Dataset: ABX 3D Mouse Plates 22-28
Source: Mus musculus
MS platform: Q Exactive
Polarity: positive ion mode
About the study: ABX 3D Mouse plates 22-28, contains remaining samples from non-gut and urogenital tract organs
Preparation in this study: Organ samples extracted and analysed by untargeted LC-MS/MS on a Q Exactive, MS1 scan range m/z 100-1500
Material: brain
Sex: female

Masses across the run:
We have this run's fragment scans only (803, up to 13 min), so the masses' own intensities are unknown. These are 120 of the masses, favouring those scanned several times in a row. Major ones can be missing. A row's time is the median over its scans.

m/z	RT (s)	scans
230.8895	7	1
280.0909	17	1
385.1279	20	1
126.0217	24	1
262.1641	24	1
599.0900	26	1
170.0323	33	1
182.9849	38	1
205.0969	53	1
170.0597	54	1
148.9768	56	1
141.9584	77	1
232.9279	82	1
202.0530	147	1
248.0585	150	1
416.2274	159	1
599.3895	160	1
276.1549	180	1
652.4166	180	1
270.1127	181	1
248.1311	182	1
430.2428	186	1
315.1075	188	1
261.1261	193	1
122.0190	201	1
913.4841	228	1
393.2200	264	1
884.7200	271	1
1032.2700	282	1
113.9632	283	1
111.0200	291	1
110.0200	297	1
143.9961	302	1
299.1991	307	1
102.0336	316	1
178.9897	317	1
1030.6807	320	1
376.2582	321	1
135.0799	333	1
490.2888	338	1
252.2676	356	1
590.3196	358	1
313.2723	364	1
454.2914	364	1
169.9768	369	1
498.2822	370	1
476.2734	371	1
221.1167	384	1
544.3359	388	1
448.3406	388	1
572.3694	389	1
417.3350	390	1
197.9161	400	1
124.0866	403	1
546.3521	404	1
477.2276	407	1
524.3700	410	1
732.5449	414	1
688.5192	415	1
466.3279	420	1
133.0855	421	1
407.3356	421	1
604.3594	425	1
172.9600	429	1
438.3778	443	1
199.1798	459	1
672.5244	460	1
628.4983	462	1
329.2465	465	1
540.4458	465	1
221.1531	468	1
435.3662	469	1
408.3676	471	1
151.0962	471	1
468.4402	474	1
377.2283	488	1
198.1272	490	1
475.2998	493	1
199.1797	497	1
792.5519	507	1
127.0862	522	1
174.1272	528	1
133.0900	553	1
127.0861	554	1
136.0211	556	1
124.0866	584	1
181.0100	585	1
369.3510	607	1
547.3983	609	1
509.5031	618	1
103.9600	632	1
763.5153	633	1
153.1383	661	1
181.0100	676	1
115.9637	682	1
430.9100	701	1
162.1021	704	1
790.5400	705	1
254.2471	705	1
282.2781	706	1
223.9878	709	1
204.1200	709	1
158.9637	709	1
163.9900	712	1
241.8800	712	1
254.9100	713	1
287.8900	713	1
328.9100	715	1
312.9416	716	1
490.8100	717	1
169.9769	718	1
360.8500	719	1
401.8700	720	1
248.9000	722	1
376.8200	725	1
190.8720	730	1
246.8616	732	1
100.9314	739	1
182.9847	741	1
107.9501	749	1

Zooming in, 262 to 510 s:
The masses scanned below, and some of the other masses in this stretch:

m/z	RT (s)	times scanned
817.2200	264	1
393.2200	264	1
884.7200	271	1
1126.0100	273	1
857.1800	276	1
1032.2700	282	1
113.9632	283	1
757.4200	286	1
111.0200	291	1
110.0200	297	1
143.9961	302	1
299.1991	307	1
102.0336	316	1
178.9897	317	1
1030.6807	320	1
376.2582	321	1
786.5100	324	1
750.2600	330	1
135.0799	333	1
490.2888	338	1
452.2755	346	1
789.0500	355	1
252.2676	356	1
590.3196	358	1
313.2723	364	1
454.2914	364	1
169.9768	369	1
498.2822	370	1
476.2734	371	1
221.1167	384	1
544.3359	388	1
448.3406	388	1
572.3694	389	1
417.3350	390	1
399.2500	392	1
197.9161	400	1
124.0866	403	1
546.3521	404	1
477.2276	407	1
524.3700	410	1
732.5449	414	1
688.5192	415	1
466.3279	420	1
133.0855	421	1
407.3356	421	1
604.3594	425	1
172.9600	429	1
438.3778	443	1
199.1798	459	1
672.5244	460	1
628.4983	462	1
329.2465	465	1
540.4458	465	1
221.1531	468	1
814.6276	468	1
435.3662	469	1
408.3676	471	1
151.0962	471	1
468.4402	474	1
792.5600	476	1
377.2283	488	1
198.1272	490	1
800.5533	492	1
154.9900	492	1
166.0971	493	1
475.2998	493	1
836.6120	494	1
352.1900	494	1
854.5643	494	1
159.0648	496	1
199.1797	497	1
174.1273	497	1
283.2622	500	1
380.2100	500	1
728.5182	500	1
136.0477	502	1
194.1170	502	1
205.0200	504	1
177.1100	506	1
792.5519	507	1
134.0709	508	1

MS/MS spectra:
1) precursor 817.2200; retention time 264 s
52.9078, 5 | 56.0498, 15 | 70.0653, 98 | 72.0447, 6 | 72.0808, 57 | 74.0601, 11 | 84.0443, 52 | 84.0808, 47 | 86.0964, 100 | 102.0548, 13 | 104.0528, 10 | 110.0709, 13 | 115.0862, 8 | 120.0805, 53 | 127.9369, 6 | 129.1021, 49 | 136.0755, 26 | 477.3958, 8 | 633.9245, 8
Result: Fragments with one fitting formula: 136.0755 C8H10NO+, 129.1021 C6H13N2O+, 120.0805 C8H10N+, 115.0862 C5H11N2O+, 110.0709 C5H8N3+, 102.0548 C4H8NO2+, 86.0964 C5H12N+, 84.0808 C5H10N+, 84.0443 C4H6NO+, 74.0601 C3H8NO+, 72.0808 C4H10N+, 72.0447 C3H6NO+, 70.0653 C4H8N+, 56.0498 C3H6N+.

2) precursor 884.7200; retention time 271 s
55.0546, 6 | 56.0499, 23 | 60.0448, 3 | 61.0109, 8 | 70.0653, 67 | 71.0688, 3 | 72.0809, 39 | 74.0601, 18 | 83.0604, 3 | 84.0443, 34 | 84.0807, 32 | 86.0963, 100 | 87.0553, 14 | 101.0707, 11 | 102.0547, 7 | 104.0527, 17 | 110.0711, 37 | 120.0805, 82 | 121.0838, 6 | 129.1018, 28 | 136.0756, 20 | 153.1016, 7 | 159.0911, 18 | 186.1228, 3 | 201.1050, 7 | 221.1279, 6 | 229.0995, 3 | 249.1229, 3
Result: Fragments with one fitting formula: 159.0911 C10H11N2+, 153.1016 C8H13N2O+, 136.0756 C8H10NO+, 129.1018 C6H13N2O+, 120.0805 C8H10N+, 110.0711 C5H8N3+, 102.0547 C4H8NO2+, 101.0707 C4H9N2O+, 87.0553 C3H7N2O+, 86.0963 C5H12N+, 84.0807 C5H10N+, 84.0443 C4H6NO+, 74.0601 C3H8NO+, 72.0809 C4H10N+, 70.0653 C4H8N+, 56.0499 C3H6N+, 55.0546 C4H7+.

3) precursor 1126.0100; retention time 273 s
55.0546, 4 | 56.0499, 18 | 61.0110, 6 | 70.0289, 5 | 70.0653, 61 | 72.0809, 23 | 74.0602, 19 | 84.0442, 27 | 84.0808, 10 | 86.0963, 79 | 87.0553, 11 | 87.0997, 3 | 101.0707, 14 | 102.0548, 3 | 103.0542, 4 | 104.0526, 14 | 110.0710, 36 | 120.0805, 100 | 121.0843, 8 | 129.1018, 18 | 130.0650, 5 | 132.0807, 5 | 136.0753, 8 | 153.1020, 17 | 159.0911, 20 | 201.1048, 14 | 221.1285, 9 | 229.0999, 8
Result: Fragments with one fitting formula: 159.0911 C10H11N2+, 153.1020 C8H13N2O+, 136.0753 C8H10NO+, 130.0650 C9H8N+, 129.1018 C6H13N2O+, 120.0805 C8H10N+, 110.0710 C5H8N3+, 101.0707 C4H9N2O+, 87.0553 C3H7N2O+, 86.0963 C5H12N+, 84.0808 C5H10N+, 84.0442 C4H6NO+, 74.0602 C3H8NO+, 72.0809 C4H10N+, 70.0653 C4H8N+, 56.0499 C3H6N+.

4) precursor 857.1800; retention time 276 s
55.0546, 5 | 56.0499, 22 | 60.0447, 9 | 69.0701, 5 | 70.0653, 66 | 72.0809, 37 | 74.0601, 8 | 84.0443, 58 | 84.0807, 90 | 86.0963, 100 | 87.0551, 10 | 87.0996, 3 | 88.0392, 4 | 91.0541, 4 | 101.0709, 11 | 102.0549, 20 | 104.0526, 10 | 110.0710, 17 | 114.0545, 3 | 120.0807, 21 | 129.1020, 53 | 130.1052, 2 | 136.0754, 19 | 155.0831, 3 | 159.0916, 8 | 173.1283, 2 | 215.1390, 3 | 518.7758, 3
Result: Fragments with one fitting formula: 159.0916 C10H11N2+, 136.0754 C8H10NO+, 129.1020 C6H13N2O+, 120.0807 C8H10N+, 110.0710 C5H8N3+, 102.0549 C4H8NO2+, 101.0709 C4H9N2O+, 87.0551 C3H7N2O+, 86.0963 C5H12N+, 84.0807 C5H10N+, 84.0443 C4H6NO+, 74.0601 C3H8NO+, 72.0809 C4H10N+, 70.0653 C4H8N+, 60.0447 C2H6NO+, 56.0499 C3H6N+.

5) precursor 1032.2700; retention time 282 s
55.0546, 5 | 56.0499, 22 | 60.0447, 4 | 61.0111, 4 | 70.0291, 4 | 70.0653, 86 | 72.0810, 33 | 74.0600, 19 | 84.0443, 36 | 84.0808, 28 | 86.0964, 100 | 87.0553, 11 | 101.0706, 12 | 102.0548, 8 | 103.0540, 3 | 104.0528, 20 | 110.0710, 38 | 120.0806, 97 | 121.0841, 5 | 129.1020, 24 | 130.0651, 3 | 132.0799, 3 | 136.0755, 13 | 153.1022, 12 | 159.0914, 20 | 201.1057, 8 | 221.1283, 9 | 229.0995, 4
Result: Fragments with one fitting formula: 159.0914 C10H11N2+, 153.1022 C8H13N2O+, 136.0755 C8H10NO+, 129.1020 C6H13N2O+, 120.0806 C8H10N+, 110.0710 C5H8N3+, 102.0548 C4H8NO2+, 101.0706 C4H9N2O+, 87.0553 C3H7N2O+, 86.0964 C5H12N+, 84.0808 C5H10N+, 84.0443 C4H6NO+, 74.0600 C3H8NO+, 72.0810 C4H10N+, 70.0653 C4H8N+, 56.0499 C3H6N+.

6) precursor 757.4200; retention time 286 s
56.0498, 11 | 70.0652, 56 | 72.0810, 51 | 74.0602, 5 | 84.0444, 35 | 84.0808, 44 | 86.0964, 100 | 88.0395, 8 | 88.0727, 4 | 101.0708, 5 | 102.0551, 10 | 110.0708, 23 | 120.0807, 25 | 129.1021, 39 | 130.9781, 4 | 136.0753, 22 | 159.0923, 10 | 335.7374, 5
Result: Fragments with one fitting formula: 136.0753 C8H10NO+, 129.1021 C6H13N2O+, 120.0807 C8H10N+, 110.0708 C5H8N3+, 102.0551 C4H8NO2+, 88.0395 C3H6NO2+, 86.0964 C5H12N+, 84.0808 C5H10N+, 84.0444 C4H6NO+, 74.0602 C3H8NO+, 72.0810 C4H10N+, 70.0652 C4H8N+, 56.0498 C3H6N+. Candidate ion formulas, none certain: C36H61N4O13+ 0.09.

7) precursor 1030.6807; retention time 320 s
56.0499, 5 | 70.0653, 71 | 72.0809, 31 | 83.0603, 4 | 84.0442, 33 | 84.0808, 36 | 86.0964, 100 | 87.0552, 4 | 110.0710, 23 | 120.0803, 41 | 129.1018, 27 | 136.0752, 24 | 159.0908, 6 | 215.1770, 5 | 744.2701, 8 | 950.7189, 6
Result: Fragments with one fitting formula: 159.0908 C10H11N2+, 136.0752 C8H10NO+, 129.1018 C6H13N2O+, 120.0803 C8H10N+, 110.0710 C5H8N3+, 86.0964 C5H12N+, 84.0808 C5H10N+, 84.0442 C4H6NO+, 72.0809 C4H10N+, 70.0653 C4H8N+, 56.0499 C3H6N+.

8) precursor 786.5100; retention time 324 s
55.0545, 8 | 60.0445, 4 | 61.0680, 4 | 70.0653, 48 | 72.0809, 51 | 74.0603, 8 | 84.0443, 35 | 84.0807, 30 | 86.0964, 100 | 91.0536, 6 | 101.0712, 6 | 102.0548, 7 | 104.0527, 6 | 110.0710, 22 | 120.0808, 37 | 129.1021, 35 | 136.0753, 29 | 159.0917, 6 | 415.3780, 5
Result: Fragments with one fitting formula: 159.0917 C10H11N2+, 136.0753 C8H10NO+, 129.1021 C6H13N2O+, 120.0808 C8H10N+, 110.0710 C5H8N3+, 102.0548 C4H8NO2+, 101.0712 C4H9N2O+, 91.0536 C7H7+, 86.0964 C5H12N+, 84.0807 C5H10N+, 84.0443 C4H6NO+, 74.0603 C3H8NO+, 72.0809 C4H10N+, 70.0653 C4H8N+, 55.0545 C4H7+.

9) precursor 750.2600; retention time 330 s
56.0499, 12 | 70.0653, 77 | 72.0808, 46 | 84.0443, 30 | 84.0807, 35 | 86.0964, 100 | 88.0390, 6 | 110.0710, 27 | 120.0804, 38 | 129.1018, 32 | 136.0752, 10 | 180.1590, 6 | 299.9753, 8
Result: Fragments with one fitting formula: 136.0752 C8H10NO+, 129.1018 C6H13N2O+, 120.0804 C8H10N+, 110.0710 C5H8N3+, 88.0390 C3H6NO2+, 86.0964 C5H12N+, 84.0807 C5H10N+, 84.0443 C4H6NO+, 72.0808 C4H10N+, 70.0653 C4H8N+, 56.0499 C3H6N+. Candidate ion formulas, none certain: C36H40N5O13+ 0.14.

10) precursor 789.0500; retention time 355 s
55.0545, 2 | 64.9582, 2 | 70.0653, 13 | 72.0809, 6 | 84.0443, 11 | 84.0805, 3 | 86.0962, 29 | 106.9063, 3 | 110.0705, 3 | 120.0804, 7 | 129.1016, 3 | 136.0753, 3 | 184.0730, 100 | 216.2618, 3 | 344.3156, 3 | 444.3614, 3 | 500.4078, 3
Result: Fragments with one fitting formula: 120.0804 C8H10N+, 86.0962 C5H12N+, 84.0443 C4H6NO+, 72.0809 C4H10N+, 70.0653 C4H8N+.

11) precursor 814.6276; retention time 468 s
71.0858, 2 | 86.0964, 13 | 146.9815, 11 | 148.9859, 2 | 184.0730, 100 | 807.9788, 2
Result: Likely the lipid PC 38:2 (C46H88NO8P, [M+H]+). (p = 0.81).
Peaks:
184.0730: C5H15NO4P+
86.0964: C5H12N+

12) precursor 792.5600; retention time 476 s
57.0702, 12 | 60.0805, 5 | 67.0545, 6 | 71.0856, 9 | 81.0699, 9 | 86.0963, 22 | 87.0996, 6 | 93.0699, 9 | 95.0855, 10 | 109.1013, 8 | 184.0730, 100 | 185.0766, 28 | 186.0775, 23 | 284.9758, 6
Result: Fragments with one fitting formula: 109.1013 C8H13+, 95.0855 C7H11+, 93.0699 C7H9+, 86.0963 C5H12N+, 81.0699 C6H9+, 71.0856 C5H11+, 67.0545 C5H7+, 60.0805 C3H10N+, 57.0702 C4H9+.

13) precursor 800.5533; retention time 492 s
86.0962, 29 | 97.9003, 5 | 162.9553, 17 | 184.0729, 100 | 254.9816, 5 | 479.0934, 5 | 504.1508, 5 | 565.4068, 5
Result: Ion formula probably C45H80NNaO7P+. Another ion of the same compound would help confirm this. (p = 0.54).
Peaks:
86.0962: C5H12N+

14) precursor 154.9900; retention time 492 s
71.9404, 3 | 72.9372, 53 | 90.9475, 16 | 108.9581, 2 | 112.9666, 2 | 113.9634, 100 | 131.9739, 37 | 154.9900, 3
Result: Likely inorganic or metal-containing ion. (p = 0.80)

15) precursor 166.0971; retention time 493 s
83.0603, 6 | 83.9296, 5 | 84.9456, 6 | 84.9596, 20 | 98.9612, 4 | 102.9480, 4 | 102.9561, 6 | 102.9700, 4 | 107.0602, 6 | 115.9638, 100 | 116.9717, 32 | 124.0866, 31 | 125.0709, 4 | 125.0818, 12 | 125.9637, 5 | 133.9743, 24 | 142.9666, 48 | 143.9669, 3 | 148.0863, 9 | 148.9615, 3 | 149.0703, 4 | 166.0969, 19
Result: Ion formula probably C8H12N3O+. Some main peaks are unassigned, so the spectrum may be mixed.

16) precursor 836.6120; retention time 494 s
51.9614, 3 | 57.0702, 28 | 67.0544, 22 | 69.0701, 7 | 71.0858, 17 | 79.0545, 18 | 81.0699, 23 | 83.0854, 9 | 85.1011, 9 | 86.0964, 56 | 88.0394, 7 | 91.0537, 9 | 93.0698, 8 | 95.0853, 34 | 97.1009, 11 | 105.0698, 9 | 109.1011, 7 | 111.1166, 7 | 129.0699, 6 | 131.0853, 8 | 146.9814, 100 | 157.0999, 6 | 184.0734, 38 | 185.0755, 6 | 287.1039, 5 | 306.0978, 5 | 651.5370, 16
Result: Likely the lipid PC 38:2 (C46H88NO8P, [M+Na]+). Another ion of the same compound would help confirm this. (p = 0.73).
Peaks:
146.9814: C2H5NaO4P+
131.0853: C10H11+
129.0699: C10H9+
111.1166: C8H15+
109.1011: C8H13+
105.0698: C8H9+
97.1009: C7H13+
95.0853: C7H11+
93.0698: C7H9+
91.0537: C7H7+
88.0394: C3H6NO2+
86.0964: C5H12N+
85.1011: C6H13+
83.0854: C6H11+
81.0699: C6H9+
79.0545: C6H7+
71.0858: C5H11+
69.0701: C5H9+
67.0544: C5H7+
57.0702: C4H9+

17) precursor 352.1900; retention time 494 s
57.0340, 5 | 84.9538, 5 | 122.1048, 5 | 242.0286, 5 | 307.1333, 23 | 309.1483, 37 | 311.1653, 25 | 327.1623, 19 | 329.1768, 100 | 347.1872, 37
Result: Losses from the precursor: C2H7N to 307.1333. Fragments with one fitting formula: 57.0340 C3H5O+.

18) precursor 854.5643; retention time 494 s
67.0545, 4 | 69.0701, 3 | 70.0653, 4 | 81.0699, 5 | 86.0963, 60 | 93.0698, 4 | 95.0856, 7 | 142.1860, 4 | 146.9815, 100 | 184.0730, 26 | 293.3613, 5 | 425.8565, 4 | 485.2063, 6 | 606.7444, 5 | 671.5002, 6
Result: Tentatively the lipid PC 40:7 (C48H82NO8P, [M+Na]+). (p = 0.59).
Peaks:
485.2063: C25H35NaO6P+
146.9815: C2H5NaO4P+
95.0856: C7H11+
86.0963: C5H12N+
81.0699: C6H9+

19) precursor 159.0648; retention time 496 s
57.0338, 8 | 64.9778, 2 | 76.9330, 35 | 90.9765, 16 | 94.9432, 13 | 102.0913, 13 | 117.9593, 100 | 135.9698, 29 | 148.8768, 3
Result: Likely inorganic or metal-containing ion. (p = 0.80)

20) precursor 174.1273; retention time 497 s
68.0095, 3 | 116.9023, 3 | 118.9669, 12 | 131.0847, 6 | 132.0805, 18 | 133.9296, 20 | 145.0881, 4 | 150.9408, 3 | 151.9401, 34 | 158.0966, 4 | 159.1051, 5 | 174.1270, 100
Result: Likely formula C12H15N ([M+H]+, ion C12H16N+).

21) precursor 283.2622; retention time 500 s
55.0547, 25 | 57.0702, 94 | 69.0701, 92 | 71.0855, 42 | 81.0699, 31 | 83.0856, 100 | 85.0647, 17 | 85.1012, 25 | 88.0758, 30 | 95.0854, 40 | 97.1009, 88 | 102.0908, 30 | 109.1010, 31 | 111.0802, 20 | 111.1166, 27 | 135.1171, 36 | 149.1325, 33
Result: Likely formula C18H34O2 ([M+H]+, ion C18H35O2+). (p = 0.76). Class: Fatty Acyls.
Peaks:
149.1325: C11H17+
135.1171: C10H15+
111.1166: C8H15+ (C10H20O2 lost)
111.0802: C7H11O+ (C11H24O lost)
109.1010: C8H13+ (C10H22O2 lost)
97.1009: C7H13+ (C11H22O2 lost)
95.0854: C7H11+ (C11H24O2 lost)
85.1012: C6H13+ (C12H22O2 lost)
85.0647: C5H9O+ (C13H26O lost)
83.0856: C6H11+
81.0699: C6H9+
71.0855: C5H11+
69.0701: C5H9+
57.0702: C4H9+
55.0547: C4H7+

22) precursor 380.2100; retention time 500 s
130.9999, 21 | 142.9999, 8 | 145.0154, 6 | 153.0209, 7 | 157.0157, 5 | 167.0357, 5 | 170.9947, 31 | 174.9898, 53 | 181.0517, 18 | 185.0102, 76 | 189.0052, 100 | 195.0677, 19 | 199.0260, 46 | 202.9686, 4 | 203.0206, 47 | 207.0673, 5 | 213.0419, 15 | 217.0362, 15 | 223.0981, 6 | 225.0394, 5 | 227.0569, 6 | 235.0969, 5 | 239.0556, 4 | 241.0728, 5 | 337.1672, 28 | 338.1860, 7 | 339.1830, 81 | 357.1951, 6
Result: Likely metal adduct ion. (p = 0.87)

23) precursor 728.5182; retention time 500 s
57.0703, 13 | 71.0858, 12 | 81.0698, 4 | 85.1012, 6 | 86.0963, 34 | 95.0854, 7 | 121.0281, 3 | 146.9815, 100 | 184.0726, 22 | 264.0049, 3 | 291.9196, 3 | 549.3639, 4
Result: Ion formula probably C38H76NNaO8P+. (p = 0.57).
Peaks:
146.9815: C2H5NaO4P+
95.0854: C7H11+
86.0963: C5H12N+
85.1012: C6H13+
81.0698: C6H9+
71.0858: C5H11+
57.0703: C4H9+

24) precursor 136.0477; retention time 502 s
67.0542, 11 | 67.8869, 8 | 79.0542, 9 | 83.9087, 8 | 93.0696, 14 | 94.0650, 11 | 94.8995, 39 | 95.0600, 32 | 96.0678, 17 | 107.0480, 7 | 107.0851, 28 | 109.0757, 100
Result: Fragments with one fitting formula: 67.0542 C5H7+.

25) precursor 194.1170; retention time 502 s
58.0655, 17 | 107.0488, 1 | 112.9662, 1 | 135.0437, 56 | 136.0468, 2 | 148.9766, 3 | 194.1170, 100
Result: Tentatively (4-carboxyphenyl)methyl-trimethylazanium, C[N+](C)(C)Cc1ccc(C(=O)O)cc1 (C11H16NO2, [M]+). (p = 0.58).
Peaks:
194.1170: C11H16NO2+ (precursor)
135.0437: C8H7O2+ (C3H9N lost)
58.0655: C3H8N+ (C8H8O2 lost)
Candidates for C11H16NO2 [M]+, with the chance of each:
(4-carboxyphenyl)methyl-trimethylazanium, C[N+](C)(C)Cc1ccc(C(=O)O)cc1 58%
(3-carboxyphenyl)methyl-trimethylazanium, C[N+](C)(C)Cc1cccc(C(=O)O)c1 6%
other 36%

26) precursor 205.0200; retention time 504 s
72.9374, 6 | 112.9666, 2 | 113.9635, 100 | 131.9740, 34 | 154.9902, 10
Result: Likely inorganic or metal-containing ion. (p = 0.80)

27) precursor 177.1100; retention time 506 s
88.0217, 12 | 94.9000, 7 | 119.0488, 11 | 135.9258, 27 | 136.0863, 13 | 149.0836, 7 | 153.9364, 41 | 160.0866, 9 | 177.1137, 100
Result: Unassigned.

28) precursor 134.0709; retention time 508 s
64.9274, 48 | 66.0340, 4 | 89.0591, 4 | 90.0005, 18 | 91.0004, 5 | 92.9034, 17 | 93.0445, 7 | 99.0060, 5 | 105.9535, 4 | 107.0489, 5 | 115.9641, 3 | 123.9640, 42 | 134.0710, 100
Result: Likely inorganic or metal-containing ion. (p = 0.80)

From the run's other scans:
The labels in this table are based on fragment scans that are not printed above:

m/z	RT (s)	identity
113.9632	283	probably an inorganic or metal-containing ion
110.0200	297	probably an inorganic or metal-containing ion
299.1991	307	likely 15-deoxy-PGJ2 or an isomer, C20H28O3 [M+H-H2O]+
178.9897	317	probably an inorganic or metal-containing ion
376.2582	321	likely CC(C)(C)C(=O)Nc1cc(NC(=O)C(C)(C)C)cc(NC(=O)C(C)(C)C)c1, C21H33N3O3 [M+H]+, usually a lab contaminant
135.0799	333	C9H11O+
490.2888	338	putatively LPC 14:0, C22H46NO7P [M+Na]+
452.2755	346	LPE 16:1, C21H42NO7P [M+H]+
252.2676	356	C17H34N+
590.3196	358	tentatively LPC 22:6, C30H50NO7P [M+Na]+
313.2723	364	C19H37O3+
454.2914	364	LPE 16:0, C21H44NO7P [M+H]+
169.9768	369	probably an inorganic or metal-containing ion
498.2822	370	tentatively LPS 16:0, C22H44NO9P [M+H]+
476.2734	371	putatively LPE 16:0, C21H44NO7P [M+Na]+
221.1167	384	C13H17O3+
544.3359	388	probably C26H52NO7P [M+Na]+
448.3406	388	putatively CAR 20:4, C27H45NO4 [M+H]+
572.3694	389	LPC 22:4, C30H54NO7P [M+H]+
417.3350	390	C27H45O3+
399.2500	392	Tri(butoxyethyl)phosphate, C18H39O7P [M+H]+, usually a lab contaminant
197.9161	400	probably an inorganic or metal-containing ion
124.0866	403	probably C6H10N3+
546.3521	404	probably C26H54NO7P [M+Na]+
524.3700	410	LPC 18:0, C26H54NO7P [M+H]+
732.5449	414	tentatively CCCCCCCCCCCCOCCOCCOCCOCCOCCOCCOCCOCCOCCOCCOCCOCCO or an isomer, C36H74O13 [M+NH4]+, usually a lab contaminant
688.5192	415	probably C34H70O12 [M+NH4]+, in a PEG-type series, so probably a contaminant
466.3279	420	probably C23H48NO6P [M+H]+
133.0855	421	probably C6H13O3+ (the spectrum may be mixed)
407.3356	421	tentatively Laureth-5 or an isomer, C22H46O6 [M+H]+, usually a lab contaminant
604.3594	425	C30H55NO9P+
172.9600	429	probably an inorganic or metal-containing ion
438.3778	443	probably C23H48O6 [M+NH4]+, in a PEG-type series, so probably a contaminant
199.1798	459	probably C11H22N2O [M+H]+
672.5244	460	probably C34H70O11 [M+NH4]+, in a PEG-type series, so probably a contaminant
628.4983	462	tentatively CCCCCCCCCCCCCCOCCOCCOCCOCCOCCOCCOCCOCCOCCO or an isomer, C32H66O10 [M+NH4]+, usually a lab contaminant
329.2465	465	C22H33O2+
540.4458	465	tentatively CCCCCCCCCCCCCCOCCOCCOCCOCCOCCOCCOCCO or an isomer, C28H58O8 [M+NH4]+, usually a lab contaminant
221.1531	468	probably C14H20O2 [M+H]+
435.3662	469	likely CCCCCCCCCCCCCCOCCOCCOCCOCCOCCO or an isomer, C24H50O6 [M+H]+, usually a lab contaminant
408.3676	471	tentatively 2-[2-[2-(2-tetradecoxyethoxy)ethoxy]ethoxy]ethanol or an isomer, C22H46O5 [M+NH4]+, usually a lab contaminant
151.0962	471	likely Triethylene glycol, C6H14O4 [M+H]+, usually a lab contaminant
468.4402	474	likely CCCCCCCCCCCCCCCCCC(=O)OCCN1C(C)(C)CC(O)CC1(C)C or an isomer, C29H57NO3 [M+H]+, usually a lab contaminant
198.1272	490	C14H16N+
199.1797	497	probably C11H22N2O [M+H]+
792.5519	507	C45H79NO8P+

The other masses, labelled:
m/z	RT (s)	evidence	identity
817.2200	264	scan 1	unknown
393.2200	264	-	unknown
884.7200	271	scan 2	unknown
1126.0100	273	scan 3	unknown
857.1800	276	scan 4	unknown
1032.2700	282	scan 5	unknown
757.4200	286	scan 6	unknown
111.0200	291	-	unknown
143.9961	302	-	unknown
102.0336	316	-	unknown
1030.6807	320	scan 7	unknown
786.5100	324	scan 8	unknown
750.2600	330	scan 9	unknown
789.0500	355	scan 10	unknown
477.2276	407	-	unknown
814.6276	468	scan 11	likely PC 38:2, C46H88NO8P [M+H]+
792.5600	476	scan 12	unknown
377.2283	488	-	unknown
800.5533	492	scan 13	tentatively C45H80NNaO7P+
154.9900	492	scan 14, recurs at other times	probably an inorganic or metal-containing ion (perhaps background, or a peak's tail)
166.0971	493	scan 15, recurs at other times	tentatively C8H12N3O+ (the spectrum may be mixed) (perhaps background, or a peak's tail)
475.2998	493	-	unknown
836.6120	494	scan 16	likely PC 38:2, C46H88NO8P [M+Na]+
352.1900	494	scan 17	unknown
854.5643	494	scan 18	tentatively PC 40:7, C48H82NO8P [M+Na]+
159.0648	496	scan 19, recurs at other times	probably an inorganic or metal-containing ion (perhaps background, or a peak's tail)
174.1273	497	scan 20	probably C12H15N [M+H]+
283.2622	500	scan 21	probably C18H34O2 [M+H]+
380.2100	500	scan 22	probably a metal adduct ion
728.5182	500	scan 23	tentatively C38H76NNaO8P+
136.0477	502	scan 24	unknown
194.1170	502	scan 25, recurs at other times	tentatively (4-carboxyphenyl)methyl-trimethylazanium, C11H16NO2 [M]+, usually a lab contaminant (perhaps background, or a peak's tail)
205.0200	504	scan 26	probably an inorganic or metal-containing ion
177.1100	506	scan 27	unknown
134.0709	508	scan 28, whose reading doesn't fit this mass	unknown